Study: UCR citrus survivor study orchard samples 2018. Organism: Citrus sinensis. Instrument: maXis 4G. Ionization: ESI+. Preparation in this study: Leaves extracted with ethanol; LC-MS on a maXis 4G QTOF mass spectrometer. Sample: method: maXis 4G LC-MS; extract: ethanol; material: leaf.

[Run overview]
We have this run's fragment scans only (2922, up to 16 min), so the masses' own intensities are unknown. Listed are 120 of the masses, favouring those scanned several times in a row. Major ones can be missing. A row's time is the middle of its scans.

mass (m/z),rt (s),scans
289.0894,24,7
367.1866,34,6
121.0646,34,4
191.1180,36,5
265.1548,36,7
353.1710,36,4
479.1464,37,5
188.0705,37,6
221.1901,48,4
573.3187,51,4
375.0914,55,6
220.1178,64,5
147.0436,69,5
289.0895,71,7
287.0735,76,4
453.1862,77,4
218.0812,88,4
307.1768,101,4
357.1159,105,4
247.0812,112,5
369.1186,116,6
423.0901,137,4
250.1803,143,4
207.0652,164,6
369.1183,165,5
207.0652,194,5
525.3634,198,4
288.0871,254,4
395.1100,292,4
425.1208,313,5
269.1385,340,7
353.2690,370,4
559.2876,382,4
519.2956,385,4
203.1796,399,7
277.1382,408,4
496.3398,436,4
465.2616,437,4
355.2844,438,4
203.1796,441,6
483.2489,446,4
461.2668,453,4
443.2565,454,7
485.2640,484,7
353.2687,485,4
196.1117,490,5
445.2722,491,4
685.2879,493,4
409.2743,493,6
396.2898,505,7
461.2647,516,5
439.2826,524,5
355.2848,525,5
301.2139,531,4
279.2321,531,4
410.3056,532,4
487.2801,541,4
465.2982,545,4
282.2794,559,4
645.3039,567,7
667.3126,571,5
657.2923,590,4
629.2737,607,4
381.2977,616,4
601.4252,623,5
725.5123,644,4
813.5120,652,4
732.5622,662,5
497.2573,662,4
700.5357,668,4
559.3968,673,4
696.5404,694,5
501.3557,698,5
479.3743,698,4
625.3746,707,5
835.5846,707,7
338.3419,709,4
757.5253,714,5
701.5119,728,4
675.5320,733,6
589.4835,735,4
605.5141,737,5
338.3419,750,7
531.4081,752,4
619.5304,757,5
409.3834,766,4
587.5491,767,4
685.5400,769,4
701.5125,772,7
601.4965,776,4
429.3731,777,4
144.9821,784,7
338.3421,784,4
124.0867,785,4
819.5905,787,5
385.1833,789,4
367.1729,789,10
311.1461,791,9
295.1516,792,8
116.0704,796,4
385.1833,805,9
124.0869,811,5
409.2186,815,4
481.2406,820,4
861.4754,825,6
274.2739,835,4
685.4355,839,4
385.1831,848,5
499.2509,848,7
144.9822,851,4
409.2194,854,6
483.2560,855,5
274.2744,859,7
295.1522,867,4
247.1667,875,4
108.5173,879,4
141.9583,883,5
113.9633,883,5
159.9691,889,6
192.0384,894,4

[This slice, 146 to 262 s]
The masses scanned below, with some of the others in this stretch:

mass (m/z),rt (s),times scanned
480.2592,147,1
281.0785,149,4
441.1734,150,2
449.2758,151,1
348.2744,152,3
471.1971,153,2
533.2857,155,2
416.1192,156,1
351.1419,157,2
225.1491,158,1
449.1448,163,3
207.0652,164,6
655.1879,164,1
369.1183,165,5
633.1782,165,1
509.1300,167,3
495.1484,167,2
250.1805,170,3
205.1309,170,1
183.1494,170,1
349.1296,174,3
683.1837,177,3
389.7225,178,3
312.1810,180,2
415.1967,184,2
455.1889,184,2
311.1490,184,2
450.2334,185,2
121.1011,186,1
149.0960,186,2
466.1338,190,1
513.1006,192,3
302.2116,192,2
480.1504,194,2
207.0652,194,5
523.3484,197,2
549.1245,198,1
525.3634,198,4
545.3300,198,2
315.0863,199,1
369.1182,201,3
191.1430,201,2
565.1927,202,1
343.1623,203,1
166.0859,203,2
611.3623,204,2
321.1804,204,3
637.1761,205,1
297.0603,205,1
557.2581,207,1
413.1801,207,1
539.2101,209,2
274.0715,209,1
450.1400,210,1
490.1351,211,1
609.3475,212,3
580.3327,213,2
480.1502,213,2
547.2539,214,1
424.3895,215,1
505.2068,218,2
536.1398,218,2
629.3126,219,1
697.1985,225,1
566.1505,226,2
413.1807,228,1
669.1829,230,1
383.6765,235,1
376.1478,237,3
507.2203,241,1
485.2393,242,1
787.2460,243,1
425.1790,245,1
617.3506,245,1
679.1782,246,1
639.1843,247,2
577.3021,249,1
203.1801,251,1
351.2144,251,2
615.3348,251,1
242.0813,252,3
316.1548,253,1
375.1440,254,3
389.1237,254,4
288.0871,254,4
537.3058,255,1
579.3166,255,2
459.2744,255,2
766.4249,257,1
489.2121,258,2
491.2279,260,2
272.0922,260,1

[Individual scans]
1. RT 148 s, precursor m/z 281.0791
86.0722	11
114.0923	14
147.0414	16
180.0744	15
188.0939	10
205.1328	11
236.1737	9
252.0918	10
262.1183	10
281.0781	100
Tentative composition C15H14NaO4+. This scan alone may not settle the call.

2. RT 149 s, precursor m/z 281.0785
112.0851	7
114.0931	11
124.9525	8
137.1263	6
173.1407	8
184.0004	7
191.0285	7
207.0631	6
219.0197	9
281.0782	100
Tentative composition C15H14NaO4+. This scan alone may not settle the call.

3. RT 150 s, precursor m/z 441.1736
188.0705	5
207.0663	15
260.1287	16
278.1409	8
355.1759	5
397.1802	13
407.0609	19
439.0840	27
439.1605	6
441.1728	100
Tentative composition C19H30NaO10+. This scan alone may not settle the call.

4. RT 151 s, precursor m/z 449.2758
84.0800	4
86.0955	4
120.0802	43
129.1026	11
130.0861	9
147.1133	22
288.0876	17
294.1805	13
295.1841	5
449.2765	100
Assigned ions: 294.1805 C15H24N3O3+, 147.1133 C6H15N2O2+, 129.1026 C6H13N2O+, 120.0802 C8H10N+. C23H37N4O5+; most likely C23H36N4O5 as [M+H]+. No structure assigned. (p = 0.95). Class: Polypeptides.
Ranked candidates for C23H36N4O5 [M+H]+: CCC(C)C(NC(C)=O)C(=O)NC(Cc1ccccc1)C(=O)NC(CCCCN)C(=O)O (in silico) 12%; CC(=O)NC(CC(C)C)C(=O)NC(Cc1ccccc1)C(=O)NC(CCCCN)C(=O)O (in silico) 8%; something else 80%

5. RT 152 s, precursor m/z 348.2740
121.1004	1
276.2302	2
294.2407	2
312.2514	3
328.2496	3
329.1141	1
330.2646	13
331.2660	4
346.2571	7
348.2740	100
Tentative composition C18H38NO5+. This scan alone may not settle the call.

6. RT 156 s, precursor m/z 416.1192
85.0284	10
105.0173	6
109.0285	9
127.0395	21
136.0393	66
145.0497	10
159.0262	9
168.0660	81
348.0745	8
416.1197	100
Fragment formulas: 168.0660 C8H10NO3+, 136.0393 C7H6NO2+. C17H22NO11+; most likely C17H21NO11 as [M+H]+. No structure assigned. (p = 0.97)

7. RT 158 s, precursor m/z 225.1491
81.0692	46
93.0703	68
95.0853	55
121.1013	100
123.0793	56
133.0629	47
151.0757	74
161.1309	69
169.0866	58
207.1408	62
Composition C13H21O3+; not identified further. (p = 1.00)

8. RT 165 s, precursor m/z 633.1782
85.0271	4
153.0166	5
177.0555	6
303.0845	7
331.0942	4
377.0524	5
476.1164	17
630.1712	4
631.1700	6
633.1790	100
Composition C28H34NaO15+; not identified further. (p = 0.97).
Ranked candidates for C28H34O15 [M+Na]+: Hesperidin, COc1ccc(C2CC(=O)c3c(O)cc(OC4OC(COC5OC(C)C(O)C(O)C5O)C(O)C(O)C4O)cc3O2)cc1O 10%; COc1ccc(C2CC(=O)c3c(O)ccc(OC4OC(COC5OC(C)C(O)C(O)C5O)C(O)C(O)C4O)c3O2)cc1O 5%; Clematin, COc1cc(C2CC(=O)c3c(O)cc(OC4OC(COC5OC(C)C(O)C(O)C5O)C(O)C(O)C4O)cc3O2)ccc1O 4%; COc1ccc(C2CC(=O)c3c(O)cc(OC4OC(CO)C(OC5OC(C)C(O)C(O)C5O)C(O)C4O)cc3O2)cc1O 4%; Neohesperidin, COc1ccc(C2CC(=O)c3c(O)cc(OC4OC(CO)C(O)C(O)C4OC4OC(C)C(O)C(O)C4O)cc3O2)cc1O 4%; something else 73%

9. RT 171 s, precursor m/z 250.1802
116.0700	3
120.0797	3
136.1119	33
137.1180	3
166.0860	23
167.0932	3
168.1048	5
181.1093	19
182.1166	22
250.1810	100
C15H24NO2+; most likely C15H23NO2 as [M+H]+. No structure assigned. (p = 0.95)

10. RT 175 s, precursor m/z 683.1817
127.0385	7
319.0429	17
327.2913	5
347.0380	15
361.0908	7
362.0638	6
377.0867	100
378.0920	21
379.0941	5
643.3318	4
C30H35O18+; most likely C30H34O18 as [M+H]+. No structure assigned. (p = 0.92)

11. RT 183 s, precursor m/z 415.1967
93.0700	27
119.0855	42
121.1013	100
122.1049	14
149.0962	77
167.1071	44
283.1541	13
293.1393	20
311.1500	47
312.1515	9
Composition C20H31O9+; not identified further. (p = 0.99)

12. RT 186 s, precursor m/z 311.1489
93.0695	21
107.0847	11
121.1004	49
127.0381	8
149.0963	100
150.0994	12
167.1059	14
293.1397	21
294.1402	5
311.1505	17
Assigned product ions: 167.1059 C10H15O2+, 149.0963 C10H13O+, 121.1004 C9H13+, 93.0695 C7H9+. Composition C16H23O6+; not identified further. (p = 1.00)

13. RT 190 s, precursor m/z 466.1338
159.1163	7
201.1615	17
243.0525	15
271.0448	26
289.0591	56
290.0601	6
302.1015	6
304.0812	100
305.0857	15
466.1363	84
C21H24NO11+; most likely C21H23NO11 as [M+H]+. No structure assigned. (p = 0.94)

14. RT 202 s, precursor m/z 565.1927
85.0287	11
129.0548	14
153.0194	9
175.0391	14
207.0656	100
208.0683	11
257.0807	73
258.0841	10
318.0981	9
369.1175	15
Assigned product ions: 369.1175 C17H21O9+, 257.0807 C15H13O4+, 207.0656 C11H11O4+, 129.0548 C6H9O3+. C27H33O13+; most likely C27H32O13 as [M+H]+. No structure assigned. (p = 0.95)

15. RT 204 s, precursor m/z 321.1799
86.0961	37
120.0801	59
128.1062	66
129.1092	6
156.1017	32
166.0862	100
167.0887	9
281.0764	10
Assigned product ions: 166.0862 C9H12NO2+, 128.1062 C7H14NO+, 120.0801 C8H10N+, 86.0961 C5H12N+. C17H25N2O4+; most likely C17H24N2O4 as [M+H]+. No structure assigned. (p = 0.99). Class: Carboxylic acids and derivatives.
Ranked candidates for C17H24N2O4 [M+H]+: CC(=O)NC(CC(C)C)C(=O)NC(Cc1ccccc1)C(=O)O 20%; CCC(C)C(NC(C)=O)C(=O)NC(Cc1ccccc1)C(=O)O (in silico) 16%; something else 64%

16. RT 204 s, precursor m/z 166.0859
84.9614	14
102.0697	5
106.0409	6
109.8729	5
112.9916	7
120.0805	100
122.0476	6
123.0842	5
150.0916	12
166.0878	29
Composition C9H12NO2+; not identified further. (p = 1.00).
Ranked candidates: Cinnamic acid, O=C(O)C=Cc1ccccc1 as [M+NH4]+ 29%; Phenylalanine, NC(Cc1ccccc1)C(=O)O as [M+H]+ 10%; something else 61%

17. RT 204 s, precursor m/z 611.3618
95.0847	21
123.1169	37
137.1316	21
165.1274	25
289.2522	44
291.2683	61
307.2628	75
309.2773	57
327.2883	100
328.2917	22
By mass alone: 165.1274 C11H17O+, 123.1169 C9H15+. No confident formula. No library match.

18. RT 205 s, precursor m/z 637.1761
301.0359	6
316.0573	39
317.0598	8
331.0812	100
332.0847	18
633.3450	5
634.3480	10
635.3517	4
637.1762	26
C29H33O16+; most likely C29H32O16 as [M+H]+. No structure assigned. (p = 0.99) Class: Flavonoids.

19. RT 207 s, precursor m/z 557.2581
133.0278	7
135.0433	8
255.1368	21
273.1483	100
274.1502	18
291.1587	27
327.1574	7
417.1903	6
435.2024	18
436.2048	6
Assigned product ions: 291.1587 C17H23O4+, 273.1483 C17H21O3+, 255.1368 C17H19O2+. C27H41O12+; most likely C27H40O12 as [M+H]+. No structure assigned. (p = 0.94)

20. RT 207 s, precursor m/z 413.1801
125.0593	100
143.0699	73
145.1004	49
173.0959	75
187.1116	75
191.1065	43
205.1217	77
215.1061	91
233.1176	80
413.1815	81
Peaks explained: 233.1176 C14H17O3+, 215.1061 C14H15O2+, 205.1217 C13H17O2+, 125.0593 C7H9O2+. Composition C20H29O9+; not identified further. (p = 1.00)

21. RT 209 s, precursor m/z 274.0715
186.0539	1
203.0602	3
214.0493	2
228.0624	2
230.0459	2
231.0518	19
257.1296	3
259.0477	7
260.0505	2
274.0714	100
Composition C14H12NO5+; not identified further. This scan alone may not settle the call. (p = 0.90).
Ranked candidates for C14H11NO5 [M+H]+: 1,6,8-trihydroxy-2-methoxy-10H-acridin-9-one, COc1ccc2[nH]c3cc(O)cc(O)c3c(=O)c2c1O 8%; COc1ccc2c3oc(=O)cc(O)c3c(=O)n(C)c2c1 7%; something else 85%

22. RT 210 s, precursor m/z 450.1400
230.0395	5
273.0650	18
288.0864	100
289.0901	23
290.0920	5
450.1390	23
Precursor loses C6H10O5 to 288.0864. Tentative composition C21H24NO10+. This scan alone may not settle the call. (p = 0.82)

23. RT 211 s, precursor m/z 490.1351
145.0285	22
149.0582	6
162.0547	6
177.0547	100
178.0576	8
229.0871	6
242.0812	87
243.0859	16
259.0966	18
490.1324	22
No confident formula. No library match.

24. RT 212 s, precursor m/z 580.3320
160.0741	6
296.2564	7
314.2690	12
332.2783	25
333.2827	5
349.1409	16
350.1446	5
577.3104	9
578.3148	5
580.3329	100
Fragment formulas: 332.2783 C18H38NO4+, 314.2690 C18H36NO3+. Tentative composition C27H50NO12+. (p = 0.58)

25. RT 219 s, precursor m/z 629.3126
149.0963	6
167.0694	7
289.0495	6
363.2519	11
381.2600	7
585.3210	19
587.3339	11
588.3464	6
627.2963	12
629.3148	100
Precursor loses CO2 to 585.3210. By mass alone: 149.0963 C10H13O+. No confident formula. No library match.

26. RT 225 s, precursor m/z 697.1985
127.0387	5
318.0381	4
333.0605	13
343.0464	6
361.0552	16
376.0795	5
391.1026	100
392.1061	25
Peaks explained: 391.1026 C19H19O9+, 361.0552 C17H13O9+. C31H37O18+; most likely C31H36O18 as [M+H]+. No structure assigned. (p = 0.97).
Ranked candidates for C31H36O18 [M+H]+: COc1cc(-c2oc3c(OC)c(O)c(OC)c(OC)c3c(=O)c2OC2OC(COC(=O)CC(C)(O)CC(=O)O)C(O)C(O)C2O)ccc1O 26%; something else 74%

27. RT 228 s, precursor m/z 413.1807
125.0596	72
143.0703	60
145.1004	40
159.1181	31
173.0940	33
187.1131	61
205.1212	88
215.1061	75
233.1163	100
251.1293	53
Precursor loses C6H12O6 to 233.1163. Composition C20H29O9+; not identified further.

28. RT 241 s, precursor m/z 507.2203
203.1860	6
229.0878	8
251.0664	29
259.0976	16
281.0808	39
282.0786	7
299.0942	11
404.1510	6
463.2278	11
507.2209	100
Tentative composition C24H36NaO10+. This ion alone may not settle the call.

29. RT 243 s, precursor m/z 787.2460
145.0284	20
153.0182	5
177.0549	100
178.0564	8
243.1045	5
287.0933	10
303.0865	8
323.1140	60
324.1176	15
Composition C38H43O18+; not identified further. (p = 0.98) Class: Flavonoids.

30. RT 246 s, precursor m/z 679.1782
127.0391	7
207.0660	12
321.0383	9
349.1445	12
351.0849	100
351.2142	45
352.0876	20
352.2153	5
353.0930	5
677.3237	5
Tentative composition C36H32NaO12+. (p = 0.59)

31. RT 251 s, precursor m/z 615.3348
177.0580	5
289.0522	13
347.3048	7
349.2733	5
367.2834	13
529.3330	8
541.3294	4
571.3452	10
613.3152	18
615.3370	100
Precursor loses CO2 to 571.3452, C3H2O3 to 529.3330. Tentative composition C29H52NaO12+. This ion alone may not settle the call.

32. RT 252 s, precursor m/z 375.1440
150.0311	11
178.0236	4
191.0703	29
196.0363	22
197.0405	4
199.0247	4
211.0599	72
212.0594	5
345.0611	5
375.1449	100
C20H23O7+; most likely C20H22O7 as [M+H]+. No structure assigned. (p = 0.97)

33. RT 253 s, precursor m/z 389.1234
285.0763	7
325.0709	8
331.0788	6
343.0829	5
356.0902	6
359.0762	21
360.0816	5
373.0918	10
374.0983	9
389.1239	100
C20H20O8, [M+H]+: Artemetin or an isomer (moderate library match). O(C)c1ccc(-c2oc3cc(OC)c(OC)c(O)c3c(=O)c2OC)cc1OC. Belongs to Flavonoids.

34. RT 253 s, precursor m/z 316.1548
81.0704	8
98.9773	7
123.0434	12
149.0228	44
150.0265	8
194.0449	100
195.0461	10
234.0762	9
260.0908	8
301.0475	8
Composition C18H22NO4+; not identified further. (p = 0.95)

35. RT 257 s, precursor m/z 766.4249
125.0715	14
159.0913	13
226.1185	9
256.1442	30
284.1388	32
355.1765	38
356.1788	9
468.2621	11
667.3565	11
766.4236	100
Assigned product ions: 355.1765 C19H23N4O3+, 284.1388 C16H18N3O2+, 256.1442 C15H18N3O+, 125.0715 C6H9N2O+. C38H56N9O8+; most likely C38H55N9O8 as [M+H]+. No structure assigned. (p = 0.94) Class: Carboxylic acids and derivatives.

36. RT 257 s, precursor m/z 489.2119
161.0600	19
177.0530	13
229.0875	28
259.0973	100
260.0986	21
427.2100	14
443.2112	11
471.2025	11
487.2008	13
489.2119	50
Fragments: 259.0973 C15H15O4+, 161.0600 C10H9O2+. Composition C26H33O9+; not identified further. (p = 0.92)

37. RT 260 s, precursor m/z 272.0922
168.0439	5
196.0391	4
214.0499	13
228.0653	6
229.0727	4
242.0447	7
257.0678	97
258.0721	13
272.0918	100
Fragment formulas: 242.0447 C13H8NO4+, 228.0653 C13H10NO3+, 214.0499 C12H8NO3+, 168.0439 C11H6NO+. C15H14NO4+; most likely C15H13NO4 as [M+H]+. No structure assigned. (p = 0.98)

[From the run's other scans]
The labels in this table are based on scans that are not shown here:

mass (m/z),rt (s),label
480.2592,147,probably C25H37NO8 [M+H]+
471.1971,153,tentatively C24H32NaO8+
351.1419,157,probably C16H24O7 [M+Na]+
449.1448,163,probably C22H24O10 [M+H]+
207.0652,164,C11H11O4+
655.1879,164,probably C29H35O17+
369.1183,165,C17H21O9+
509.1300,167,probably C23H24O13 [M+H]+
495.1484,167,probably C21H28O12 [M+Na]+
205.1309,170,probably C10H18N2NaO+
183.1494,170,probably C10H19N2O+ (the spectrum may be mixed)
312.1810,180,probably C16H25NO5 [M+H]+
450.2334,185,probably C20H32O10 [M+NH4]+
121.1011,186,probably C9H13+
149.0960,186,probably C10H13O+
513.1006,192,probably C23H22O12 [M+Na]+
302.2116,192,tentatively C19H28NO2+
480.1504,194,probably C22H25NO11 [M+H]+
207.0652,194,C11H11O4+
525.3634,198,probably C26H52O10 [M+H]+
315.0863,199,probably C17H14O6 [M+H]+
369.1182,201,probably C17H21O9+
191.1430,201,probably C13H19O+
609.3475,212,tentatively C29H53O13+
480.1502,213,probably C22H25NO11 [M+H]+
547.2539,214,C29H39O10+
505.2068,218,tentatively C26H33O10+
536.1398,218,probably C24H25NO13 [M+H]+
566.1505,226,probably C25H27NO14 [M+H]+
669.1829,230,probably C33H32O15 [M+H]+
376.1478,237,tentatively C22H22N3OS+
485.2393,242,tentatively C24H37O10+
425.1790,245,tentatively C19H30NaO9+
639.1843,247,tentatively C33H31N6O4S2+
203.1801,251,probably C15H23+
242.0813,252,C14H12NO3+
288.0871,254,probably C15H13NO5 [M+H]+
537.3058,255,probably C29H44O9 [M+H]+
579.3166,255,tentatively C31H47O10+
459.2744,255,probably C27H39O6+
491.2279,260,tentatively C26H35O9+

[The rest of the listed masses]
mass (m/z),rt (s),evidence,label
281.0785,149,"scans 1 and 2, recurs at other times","tentatively C15H14NaO4+ (perhaps background, or a peak's tail)"
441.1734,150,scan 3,tentatively C19H30NaO10+
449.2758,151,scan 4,probably C23H36N4O5 [M+H]+
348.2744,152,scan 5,tentatively C18H38NO5+
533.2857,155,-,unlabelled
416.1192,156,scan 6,probably C17H21NO11 [M+H]+
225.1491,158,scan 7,C13H21O3+
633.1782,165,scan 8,C28H34NaO15+
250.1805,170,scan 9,probably C15H23NO2 [M+H]+
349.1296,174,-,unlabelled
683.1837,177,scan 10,probably C30H34O18 [M+H]+
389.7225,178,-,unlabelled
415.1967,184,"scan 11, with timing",probably [M+H-H2O]+ of the molecule that gives 450.2334 (C20H32O10)
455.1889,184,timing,probably [M+Na]+ of the molecule that gives 450.2334 (C20H32O10)
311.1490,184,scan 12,C16H23O6+
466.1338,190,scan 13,probably C21H23NO11 [M+H]+
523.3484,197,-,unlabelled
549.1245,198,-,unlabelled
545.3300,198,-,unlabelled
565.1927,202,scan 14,probably C27H32O13 [M+H]+
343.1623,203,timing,probably [M+Na]+ of the molecule that gives 321.1804 (C17H24N2O4)
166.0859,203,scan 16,C9H12NO2+
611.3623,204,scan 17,unlabelled
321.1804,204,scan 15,probably C17H24N2O4 [M+H]+
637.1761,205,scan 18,probably C29H32O16 [M+H]+
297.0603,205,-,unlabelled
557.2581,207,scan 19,probably C27H40O12 [M+H]+
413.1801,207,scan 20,C20H29O9+
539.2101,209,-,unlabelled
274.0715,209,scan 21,probably C14H12NO5+
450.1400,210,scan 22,tentatively C21H24NO10+
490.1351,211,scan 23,unlabelled
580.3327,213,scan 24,tentatively C27H50NO12+
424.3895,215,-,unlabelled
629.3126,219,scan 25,unlabelled
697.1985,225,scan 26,probably C31H36O18 [M+H]+
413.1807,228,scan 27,probably C20H29O9+
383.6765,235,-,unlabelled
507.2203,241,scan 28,tentatively C24H36NaO10+
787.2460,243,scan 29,C38H43O18+
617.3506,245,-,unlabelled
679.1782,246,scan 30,tentatively C36H32NaO12+
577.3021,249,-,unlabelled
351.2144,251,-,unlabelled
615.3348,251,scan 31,tentatively C29H52NaO12+
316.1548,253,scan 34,C18H22NO4+
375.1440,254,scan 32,probably C20H22O7 [M+H]+
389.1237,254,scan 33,"tentatively Artemetin or an isomer, C20H20O8 [M+H]+"
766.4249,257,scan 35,probably C38H55N9O8 [M+H]+
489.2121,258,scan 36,C26H33O9+
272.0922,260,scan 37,probably C15H13NO4 [M+H]+

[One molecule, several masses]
- At 185 s, 3 masses probably come from one molecule, C20H32O10: 450.2334 [M+NH4]+, 455.1889 [M+Na]+ and 415.1967 [M+H-H2O]+.
- At 204 s, 2 masses probably come from one molecule, C17H24N2O4: 321.1804 [M+H]+ and 343.1623 [M+Na]+.